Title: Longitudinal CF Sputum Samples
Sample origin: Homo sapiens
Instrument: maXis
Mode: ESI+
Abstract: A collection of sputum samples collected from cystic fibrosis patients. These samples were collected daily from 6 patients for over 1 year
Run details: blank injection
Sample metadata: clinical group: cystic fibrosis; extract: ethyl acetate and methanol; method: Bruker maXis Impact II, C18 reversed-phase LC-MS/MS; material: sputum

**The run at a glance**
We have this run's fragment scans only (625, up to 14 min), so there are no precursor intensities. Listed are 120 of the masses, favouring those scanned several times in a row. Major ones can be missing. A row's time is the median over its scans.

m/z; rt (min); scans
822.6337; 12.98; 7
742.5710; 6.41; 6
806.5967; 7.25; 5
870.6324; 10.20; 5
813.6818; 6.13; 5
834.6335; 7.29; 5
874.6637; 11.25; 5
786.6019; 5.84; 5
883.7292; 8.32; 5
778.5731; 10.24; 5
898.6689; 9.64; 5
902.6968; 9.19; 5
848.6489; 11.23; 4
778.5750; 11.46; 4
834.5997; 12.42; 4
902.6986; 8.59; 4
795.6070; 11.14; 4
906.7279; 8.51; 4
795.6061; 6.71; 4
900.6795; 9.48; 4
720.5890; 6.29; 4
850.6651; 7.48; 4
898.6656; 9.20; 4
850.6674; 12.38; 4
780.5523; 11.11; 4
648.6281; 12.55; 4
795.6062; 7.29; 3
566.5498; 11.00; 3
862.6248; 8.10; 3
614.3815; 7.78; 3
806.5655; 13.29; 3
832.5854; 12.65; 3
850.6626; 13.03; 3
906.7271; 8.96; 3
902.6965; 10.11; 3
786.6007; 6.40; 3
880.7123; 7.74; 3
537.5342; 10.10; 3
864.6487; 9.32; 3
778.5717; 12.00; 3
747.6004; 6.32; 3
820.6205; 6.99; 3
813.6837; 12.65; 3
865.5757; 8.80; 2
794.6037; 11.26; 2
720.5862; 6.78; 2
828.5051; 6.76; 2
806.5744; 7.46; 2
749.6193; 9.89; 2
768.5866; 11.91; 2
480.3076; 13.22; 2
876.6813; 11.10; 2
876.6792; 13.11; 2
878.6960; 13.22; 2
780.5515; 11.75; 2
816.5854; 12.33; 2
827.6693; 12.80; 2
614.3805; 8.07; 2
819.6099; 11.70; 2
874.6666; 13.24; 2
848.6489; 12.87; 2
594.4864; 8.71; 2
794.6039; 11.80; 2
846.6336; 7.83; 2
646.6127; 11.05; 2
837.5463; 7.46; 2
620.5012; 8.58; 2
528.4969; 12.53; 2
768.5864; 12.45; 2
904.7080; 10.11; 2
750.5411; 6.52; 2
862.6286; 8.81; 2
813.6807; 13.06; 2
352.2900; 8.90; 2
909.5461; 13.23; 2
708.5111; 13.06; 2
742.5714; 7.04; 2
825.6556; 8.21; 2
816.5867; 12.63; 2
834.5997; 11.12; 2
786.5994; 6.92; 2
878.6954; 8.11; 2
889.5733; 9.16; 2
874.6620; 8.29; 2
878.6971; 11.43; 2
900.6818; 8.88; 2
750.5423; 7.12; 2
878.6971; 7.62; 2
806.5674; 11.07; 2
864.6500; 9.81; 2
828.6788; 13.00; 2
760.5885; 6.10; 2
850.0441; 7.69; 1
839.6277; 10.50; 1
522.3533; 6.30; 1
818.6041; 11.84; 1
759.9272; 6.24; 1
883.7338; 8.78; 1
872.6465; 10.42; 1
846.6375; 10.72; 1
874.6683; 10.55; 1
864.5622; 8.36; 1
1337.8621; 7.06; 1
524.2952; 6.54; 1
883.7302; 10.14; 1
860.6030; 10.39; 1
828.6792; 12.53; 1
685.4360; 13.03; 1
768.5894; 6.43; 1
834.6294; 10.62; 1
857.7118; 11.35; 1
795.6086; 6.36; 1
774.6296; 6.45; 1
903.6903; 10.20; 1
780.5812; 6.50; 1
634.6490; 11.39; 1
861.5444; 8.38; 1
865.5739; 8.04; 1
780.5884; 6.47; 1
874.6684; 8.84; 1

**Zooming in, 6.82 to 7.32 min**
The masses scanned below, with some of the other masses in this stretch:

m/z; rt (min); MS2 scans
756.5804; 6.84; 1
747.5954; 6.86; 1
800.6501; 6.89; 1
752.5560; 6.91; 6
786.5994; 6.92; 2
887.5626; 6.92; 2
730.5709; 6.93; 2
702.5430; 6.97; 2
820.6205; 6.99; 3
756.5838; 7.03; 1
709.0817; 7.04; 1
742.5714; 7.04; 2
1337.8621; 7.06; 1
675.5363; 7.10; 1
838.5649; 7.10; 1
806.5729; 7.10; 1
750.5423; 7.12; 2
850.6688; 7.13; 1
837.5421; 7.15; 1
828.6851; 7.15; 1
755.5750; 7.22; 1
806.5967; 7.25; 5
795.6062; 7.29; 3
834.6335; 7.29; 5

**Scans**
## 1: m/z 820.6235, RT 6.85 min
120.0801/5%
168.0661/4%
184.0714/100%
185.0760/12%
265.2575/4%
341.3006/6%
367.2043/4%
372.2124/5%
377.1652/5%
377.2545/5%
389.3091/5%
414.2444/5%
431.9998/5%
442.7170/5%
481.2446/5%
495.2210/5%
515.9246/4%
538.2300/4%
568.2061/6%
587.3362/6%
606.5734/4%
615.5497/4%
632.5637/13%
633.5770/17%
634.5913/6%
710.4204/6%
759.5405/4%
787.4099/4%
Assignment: Level 3: PC O-40:6 | C48H86NO7P | [M+H]+.
Annotated peaks:
m/z 120.0801 C8H10N+
m/z 168.0661 C8H10NO3+
m/z 372.2124 C15H35NO7P+

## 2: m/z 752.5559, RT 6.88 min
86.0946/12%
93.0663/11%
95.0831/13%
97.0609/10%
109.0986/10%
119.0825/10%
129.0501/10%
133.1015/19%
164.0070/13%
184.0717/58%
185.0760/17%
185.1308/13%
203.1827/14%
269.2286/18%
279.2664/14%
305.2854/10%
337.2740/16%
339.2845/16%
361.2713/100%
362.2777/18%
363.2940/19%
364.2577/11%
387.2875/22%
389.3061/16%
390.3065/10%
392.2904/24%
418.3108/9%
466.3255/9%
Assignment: Composition C43H79NO7P+; not identified further.
Annotated peaks:
m/z 133.1015 C10H13+
m/z 185.1308 C14H17+
m/z 279.2664 C19H35O+
m/z 305.2854 C21H37O+
m/z 337.2740 C21H37O3+
m/z 361.2713 C23H37O3+
m/z 364.2577 C18H39NO4P+
m/z 387.2875 C25H39O3+
m/z 389.3061 C25H41O3+
m/z 418.3108 C22H45NO4P+
m/z 466.3255 C23H49NO6P+

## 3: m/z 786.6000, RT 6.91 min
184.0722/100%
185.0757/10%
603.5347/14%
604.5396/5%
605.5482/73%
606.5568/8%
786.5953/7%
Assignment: Lipid: PC 36:2 (C44H84NO8P, [M+H]+).
Annotated peaks:
m/z 603.5347 C39H71O4+ loss of C5H14NO4P
m/z 605.5482 C39H73O4+ loss of C5H12NO4P
m/z 786.5953 C44H85NO8P+ precursor

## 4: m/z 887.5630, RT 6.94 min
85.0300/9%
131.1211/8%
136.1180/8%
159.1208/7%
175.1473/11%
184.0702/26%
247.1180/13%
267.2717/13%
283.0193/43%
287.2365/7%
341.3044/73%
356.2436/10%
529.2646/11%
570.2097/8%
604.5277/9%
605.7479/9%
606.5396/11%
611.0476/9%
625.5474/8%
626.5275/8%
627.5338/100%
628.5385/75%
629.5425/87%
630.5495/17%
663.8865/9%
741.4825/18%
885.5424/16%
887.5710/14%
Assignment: Ion C47H84O13P+, likely [M+H]+ of C47H83O13P; structure open.
Annotated peaks:
m/z 175.1473 C13H19+
m/z 247.1180 C11H19O6+
m/z 283.0193 C8H12O9P+
m/z 287.2365 C20H31O+
m/z 341.3044 C21H41O3+
m/z 627.5338 C41H71O4+
m/z 887.5710 C47H84O13P+ precursor

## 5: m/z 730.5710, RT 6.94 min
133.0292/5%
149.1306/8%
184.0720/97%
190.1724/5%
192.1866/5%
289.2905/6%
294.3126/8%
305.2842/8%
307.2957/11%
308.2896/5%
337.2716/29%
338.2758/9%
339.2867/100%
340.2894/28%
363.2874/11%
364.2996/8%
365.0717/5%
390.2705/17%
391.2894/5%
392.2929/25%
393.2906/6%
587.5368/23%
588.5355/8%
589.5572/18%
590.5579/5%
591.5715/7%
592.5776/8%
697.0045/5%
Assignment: Composition C41H81NO7P+; not identified further. Class: Glycerophospholipids.
Annotated peaks:
m/z 133.0292 C8H5O2+
m/z 289.2905 C21H37+
m/z 294.3126 C20H40N+
m/z 305.2842 C21H37O+
m/z 337.2716 C21H37O3+
m/z 339.2867 C21H39O3+
m/z 363.2874 C23H39O3+
m/z 587.5368 C39H71O3+
m/z 588.5355 C38H70NO3+
m/z 589.5572 C39H73O3+ loss of C2H8NO4P
m/z 591.5715 C39H75O3+ loss of C2H6NO4P

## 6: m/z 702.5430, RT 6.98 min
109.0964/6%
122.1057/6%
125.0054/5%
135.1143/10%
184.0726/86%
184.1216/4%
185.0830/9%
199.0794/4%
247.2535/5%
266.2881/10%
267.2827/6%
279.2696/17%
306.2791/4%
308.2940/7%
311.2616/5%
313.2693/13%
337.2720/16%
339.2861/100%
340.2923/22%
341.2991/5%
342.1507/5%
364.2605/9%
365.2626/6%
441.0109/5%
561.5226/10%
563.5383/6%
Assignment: Composition C39H77NO7P+; not identified further.
Annotated peaks:
m/z 279.2696 C19H35O+
m/z 306.2791 C20H36NO+
m/z 308.2940 C20H38NO+
m/z 337.2720 C21H37O3+
m/z 339.2861 C21H39O3+
m/z 561.5226 C37H69O3+ loss of C2H8NO4P
m/z 563.5383 C37H71O3+ loss of C2H6NO4P

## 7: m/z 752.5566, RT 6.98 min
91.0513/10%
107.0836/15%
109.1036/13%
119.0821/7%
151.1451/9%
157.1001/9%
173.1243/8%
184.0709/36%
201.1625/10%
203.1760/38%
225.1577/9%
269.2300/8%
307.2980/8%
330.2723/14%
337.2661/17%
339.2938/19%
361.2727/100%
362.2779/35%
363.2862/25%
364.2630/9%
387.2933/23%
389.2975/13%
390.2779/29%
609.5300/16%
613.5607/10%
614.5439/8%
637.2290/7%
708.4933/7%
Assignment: Composition C43H79NO7P+; not identified further.
Annotated peaks:
m/z 157.1001 C12H13+
m/z 201.1625 C15H21+
m/z 307.2980 C21H39O+
m/z 361.2727 C23H37O3+
m/z 363.2862 C23H39O3+
m/z 708.4933 C40H71NO7P+ loss of C3H8

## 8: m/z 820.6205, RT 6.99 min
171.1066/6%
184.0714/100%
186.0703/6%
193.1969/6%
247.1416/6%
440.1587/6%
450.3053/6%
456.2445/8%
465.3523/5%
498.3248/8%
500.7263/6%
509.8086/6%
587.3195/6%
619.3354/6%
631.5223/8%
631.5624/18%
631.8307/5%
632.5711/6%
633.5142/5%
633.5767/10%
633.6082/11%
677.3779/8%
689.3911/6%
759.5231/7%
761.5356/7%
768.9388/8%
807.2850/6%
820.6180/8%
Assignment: [M+H]+ of PC O-40:6, C48H86NO7P (rule-based lipid annotation). Only the total of carbons and double bonds is known.
Annotated peaks:
m/z 631.5624 C41H75O4+ loss of C7H12NO3P
m/z 633.5142 C36H74O6P+ loss of C12H13NO
m/z 820.6180 C48H87NO7P+ precursor

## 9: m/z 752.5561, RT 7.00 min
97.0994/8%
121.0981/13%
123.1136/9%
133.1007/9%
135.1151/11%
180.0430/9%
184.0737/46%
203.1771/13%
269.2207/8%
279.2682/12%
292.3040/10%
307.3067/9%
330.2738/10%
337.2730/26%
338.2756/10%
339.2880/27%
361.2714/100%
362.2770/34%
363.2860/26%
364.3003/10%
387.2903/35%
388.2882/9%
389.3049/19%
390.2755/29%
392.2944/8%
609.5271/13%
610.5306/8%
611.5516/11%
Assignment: Composition C43H79NO7P+; not identified further. Class: Glycerophospholipids.
Annotated peaks:
m/z 97.0994 C7H13+
m/z 133.1007 C10H13+
m/z 135.1151 C10H15+
m/z 203.1771 C15H23+
m/z 279.2682 C19H35O+
m/z 337.2730 C21H37O3+
m/z 339.2880 C21H39O3+
m/z 361.2714 C23H37O3+
m/z 363.2860 C23H39O3+
m/z 364.3003 C26H38N+
m/z 387.2903 C25H39O3+
m/z 389.3049 C25H41O3+
m/z 609.5271 C41H69O3+
m/z 610.5306 C37H73NO3P+ loss of C6H6O4
m/z 611.5516 C38H76O3P+ loss of C5H3NO4

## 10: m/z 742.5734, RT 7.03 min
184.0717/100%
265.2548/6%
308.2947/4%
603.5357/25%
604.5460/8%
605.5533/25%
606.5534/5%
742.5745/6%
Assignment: Ion C42H81NO7P+, likely [M+H]+ of C42H80NO7P; structure open. Class: Glycerophospholipids.
Annotated peaks:
m/z 308.2947 C20H38NO+
m/z 603.5357 C39H71O4+ loss of C3H10NO3P
m/z 605.5533 C39H73O4+ loss of C3H8NO3P
m/z 606.5534 C35H77NO4P+ loss of C7H4O3
m/z 742.5745 C42H81NO7P+ precursor

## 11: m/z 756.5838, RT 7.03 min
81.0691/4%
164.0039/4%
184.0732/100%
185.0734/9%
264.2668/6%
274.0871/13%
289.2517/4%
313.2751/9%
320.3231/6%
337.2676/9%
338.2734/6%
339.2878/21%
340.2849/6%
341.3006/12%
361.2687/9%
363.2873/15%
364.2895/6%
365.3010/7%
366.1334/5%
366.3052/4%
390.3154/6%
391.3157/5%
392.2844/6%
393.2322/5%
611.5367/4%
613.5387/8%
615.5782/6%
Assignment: Ion formula probably C43H83NO7P+. This spectrum alone may not be enough to confirm it.
Annotated peaks:
m/z 81.0691 C6H9+
m/z 264.2668 C18H34N+
m/z 289.2517 C20H33O+
m/z 339.2878 C21H39O3+
m/z 340.2849 C20H38NO3+
m/z 363.2873 C23H39O3+
m/z 365.3010 C23H41O3+
m/z 611.5367 C41H71O3+

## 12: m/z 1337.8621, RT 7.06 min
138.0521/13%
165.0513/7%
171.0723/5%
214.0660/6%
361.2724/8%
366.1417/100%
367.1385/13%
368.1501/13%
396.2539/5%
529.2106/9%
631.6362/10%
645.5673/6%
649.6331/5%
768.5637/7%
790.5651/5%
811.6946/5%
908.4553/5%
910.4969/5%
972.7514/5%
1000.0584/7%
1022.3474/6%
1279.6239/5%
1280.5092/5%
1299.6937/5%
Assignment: Ion formula probably C68H125N2O23+. A better scan would help confirm this.
Annotated peaks:
m/z 165.0513 C4H9N2O5+
m/z 361.2724 C23H37O3+
m/z 367.1385 C18H23O8+
m/z 368.1501 C21H22NO5+
m/z 396.2539 C25H34NO3+
m/z 910.4969 C43H76NO19+
Possible structures for C68H124N2O23 [M+H]+ (probability):
Gb4Cer d18:1/24:1, CCCCCCCCC=CCCCCCCCCCCCCCC(=O)NC(COC1OC(CO)C(OC2OC(CO)C(OC3OC(CO)C(O)C(OC4OC(CO)C(O)C(O)C4NC(C)=O)C3O)C(O)C2O)C(O)C1O)C(O)C=CCCCCCCCCCCCCC 0.11
GA1 d18:1/24:1, CCCCCCCCC=CCCCCCCCCCCCCCC(=O)NC(COC1OC(CO)C(OC2OC(CO)C(OC3OC(CO)C(O)C(OC4OC(CO)C(O)C(O)C4O)C3NC(C)=O)C(O)C2O)C(O)C1O)C(O)C=CCCCCCCCCCCCCC 0.08
GA1 d20:0/22:2, CCCCCC=CCC=CCCCCCCCCCCCC(=O)NC(COC1OC(CO)C(OC2OC(CO)C(OC3OC(CO)C(O)C(OC4OC(CO)C(O)C(O)C4O)C3NC(C)=O)C(O)C2O)C(O)C1O)C(O)CCCCCCCCCCCCCCCCC 0.07
GA1 d20:1/22:1, CCCCCCCCC=CCCCCCCCCCCCC(=O)NC(COC1OC(CO)C(OC2OC(CO)C(OC3OC(CO)C(O)C(OC4OC(CO)C(O)C(O)C4O)C3NC(C)=O)C(O)C2O)C(O)C1O)C(O)C=CCCCCCCCCCCCCCCC 0.04
iGb4Cer d18:1/24:1, CCCCCCCCC=CCCCCCCCCCCCCCC(=O)NC(COC1OC(CO)C(OC2OC(CO)C(O)C(OC3OC(CO)C(O)C(OC4OC(CO)C(O)C(O)C4NC(C)=O)C3O)C2O)C(O)C1O)C(O)C=CCCCCCCCCCCCCC 0.03
not listed 0.67

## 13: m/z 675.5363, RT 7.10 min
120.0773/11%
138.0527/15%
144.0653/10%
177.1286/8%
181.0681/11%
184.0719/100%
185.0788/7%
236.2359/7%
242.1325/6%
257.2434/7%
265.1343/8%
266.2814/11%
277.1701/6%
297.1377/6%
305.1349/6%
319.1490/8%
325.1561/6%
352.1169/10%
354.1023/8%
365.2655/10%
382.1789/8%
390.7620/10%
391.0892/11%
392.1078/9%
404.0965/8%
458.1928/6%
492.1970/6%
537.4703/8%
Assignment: Ion C37H76N2O6P+, likely [M+H]+ of C37H75N2O6P; structure open. A better scan would help confirm this.
Annotated peaks:
m/z 144.0653 C6H10NO3+
m/z 177.1286 C12H17O+
m/z 236.2359 C16H30N+
m/z 266.2814 C18H36N+
m/z 537.4703 C29H66N2O4P+ loss of C8H10O2

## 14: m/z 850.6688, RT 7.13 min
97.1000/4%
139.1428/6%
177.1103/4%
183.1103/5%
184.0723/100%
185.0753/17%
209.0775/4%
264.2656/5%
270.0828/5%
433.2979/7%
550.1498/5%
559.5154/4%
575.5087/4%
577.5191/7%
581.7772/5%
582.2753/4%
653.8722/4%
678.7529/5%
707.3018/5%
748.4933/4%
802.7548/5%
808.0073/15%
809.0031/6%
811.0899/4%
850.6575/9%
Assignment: ether phosphatidylcholine; PC O-42:5; C50H92NO7P; [M+H]+.
Annotated peaks:
m/z 97.1000 C7H13+
m/z 264.2656 C18H34N+
m/z 577.5191 C37H69O4+
m/z 850.6575 C50H93NO7P+ precursor

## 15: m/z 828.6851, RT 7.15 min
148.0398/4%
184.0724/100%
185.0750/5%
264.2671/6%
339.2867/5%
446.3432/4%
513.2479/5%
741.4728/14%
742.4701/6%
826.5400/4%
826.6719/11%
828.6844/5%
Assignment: Level 3: PC O-40:2 | C48H94NO7P | [M+H]+.
Annotated peaks:
m/z 148.0398 C8H6NO2+
m/z 264.2671 C18H34N+
m/z 339.2867 C21H39O3+
m/z 828.6844 C48H95NO7P+ precursor

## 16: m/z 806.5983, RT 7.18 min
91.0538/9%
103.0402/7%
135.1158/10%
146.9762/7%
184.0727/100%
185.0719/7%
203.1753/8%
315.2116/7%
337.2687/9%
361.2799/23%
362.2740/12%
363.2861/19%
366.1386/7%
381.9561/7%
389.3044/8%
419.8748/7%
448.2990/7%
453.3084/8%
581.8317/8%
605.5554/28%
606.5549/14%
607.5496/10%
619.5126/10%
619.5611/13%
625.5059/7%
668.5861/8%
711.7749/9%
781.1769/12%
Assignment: Ion formula probably C47H85NO7P+.
Annotated peaks:
m/z 91.0538 C7H7+
m/z 135.1158 C10H15+
m/z 315.2116 C24H27+
m/z 363.2861 C23H39O3+
m/z 389.3044 C25H41O3+
m/z 448.2990 C26H43NO3P+
m/z 453.3084 C26H46O4P+

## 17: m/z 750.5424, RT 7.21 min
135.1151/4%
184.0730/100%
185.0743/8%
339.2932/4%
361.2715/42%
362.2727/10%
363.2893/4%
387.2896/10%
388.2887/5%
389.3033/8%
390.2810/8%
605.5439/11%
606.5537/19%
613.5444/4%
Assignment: Composition C43H77NO7P+; not identified further. Class: Glycerophospholipids.
Annotated peaks:
m/z 135.1151 C10H15+
m/z 361.2715 C23H37O3+
m/z 363.2893 C23H39O3+
m/z 387.2896 C25H39O3+
m/z 389.3033 C25H41O3+
m/z 606.5537 C42H72NO+ loss of CH5O6P

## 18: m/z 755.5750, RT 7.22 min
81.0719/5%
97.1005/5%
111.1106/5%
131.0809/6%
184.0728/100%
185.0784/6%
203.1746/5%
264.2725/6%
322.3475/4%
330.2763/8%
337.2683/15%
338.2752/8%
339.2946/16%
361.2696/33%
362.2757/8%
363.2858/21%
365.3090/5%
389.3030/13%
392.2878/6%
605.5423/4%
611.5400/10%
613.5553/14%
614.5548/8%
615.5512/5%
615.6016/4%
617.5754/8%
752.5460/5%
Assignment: Ion formula probably C43H81NO7P+. The selected precursor is its M+1 isotope peak.

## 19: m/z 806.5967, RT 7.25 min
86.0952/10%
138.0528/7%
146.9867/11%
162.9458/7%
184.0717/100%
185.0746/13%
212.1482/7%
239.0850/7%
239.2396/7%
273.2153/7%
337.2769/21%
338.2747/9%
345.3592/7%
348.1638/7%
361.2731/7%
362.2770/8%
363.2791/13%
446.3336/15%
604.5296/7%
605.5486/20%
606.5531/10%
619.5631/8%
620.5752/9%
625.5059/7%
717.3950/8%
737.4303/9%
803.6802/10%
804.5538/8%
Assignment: Ion formula probably C47H85NO7P+.
Annotated peaks:
m/z 86.0952 C5H12N+
m/z 239.0850 C19H11+
m/z 361.2731 C23H37O3+
m/z 604.5296 C38H70NO4+
m/z 605.5486 C39H73O4+
m/z 606.5531 C35H77NO4P+
m/z 619.5631 C40H75O4+ loss of C7H10NO3P

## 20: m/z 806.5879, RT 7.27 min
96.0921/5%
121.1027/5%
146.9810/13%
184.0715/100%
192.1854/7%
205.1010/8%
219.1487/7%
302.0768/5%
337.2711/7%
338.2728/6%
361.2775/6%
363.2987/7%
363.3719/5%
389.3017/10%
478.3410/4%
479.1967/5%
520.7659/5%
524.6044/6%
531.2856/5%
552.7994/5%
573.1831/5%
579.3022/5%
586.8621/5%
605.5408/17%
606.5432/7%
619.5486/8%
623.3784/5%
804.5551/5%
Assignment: Ion formula probably C43H85NO10P+.
Annotated peaks:
m/z 205.1010 C16H13+
m/z 302.0768 C12H17NO6P+
m/z 337.2711 C21H37O3+
m/z 363.2987 C20H44O3P+
m/z 389.3017 C25H41O3+
m/z 619.5486 C36H75O7+ loss of C7H10NO3P

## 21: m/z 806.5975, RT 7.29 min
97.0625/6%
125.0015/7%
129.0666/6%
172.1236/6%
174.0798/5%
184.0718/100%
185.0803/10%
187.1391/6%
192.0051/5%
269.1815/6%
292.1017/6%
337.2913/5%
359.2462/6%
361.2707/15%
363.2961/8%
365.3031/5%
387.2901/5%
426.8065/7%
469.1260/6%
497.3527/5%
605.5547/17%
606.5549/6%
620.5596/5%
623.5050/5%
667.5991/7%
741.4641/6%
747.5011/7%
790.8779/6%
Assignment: Ion formula probably C47H85NO7P+.
Annotated peaks:
m/z 185.0803 C9H13O4+
m/z 192.0051 C5H7NO5P+
m/z 361.2707 C23H37O3+
m/z 365.3031 C23H41O3+
m/z 387.2901 C25H39O3+
m/z 620.5596 C39H74NO4+ loss of C8H11O3P
m/z 667.5991 C45H79O3+ loss of C2H6NO4P

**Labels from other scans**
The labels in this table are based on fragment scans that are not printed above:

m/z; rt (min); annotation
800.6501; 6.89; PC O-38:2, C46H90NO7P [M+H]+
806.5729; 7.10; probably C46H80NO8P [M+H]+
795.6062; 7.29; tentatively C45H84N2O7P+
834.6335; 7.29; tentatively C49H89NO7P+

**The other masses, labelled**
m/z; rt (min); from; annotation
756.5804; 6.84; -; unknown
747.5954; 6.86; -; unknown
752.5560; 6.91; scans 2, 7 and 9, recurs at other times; C43H79NO7P+ (perhaps background, or a peak's tail)
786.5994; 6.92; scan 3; PC 36:2, C44H84NO8P [M+H]+
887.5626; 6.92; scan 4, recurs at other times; probably C47H83O13P [M+H]+ (perhaps background, or a peak's tail)
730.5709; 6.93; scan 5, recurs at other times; C41H81NO7P+ (perhaps background, or a peak's tail)
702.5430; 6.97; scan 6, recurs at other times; C39H77NO7P+ (perhaps background, or a peak's tail)
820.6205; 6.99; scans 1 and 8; PC O-40:6, C48H86NO7P [M+H]+
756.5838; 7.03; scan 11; tentatively C43H83NO7P+
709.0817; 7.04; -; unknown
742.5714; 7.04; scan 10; probably C42H80NO7P [M+H]+
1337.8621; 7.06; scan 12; tentatively C68H125N2O23+
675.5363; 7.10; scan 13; probably C37H75N2O6P [M+H]+
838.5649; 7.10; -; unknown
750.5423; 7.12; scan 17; C43H77NO7P+
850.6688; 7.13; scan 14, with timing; PC O-42:5, C50H92NO7P [M+H]+, though it may just be [M+Na]+ of the molecule that gives 828.6851 (PC O-40:2)
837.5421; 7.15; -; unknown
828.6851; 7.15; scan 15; PC O-40:2, C48H94NO7P [M+H]+
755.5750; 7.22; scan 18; perhaps an isotope peak of C43H81NO7P+
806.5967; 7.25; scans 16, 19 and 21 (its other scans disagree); tentatively C47H85NO7P+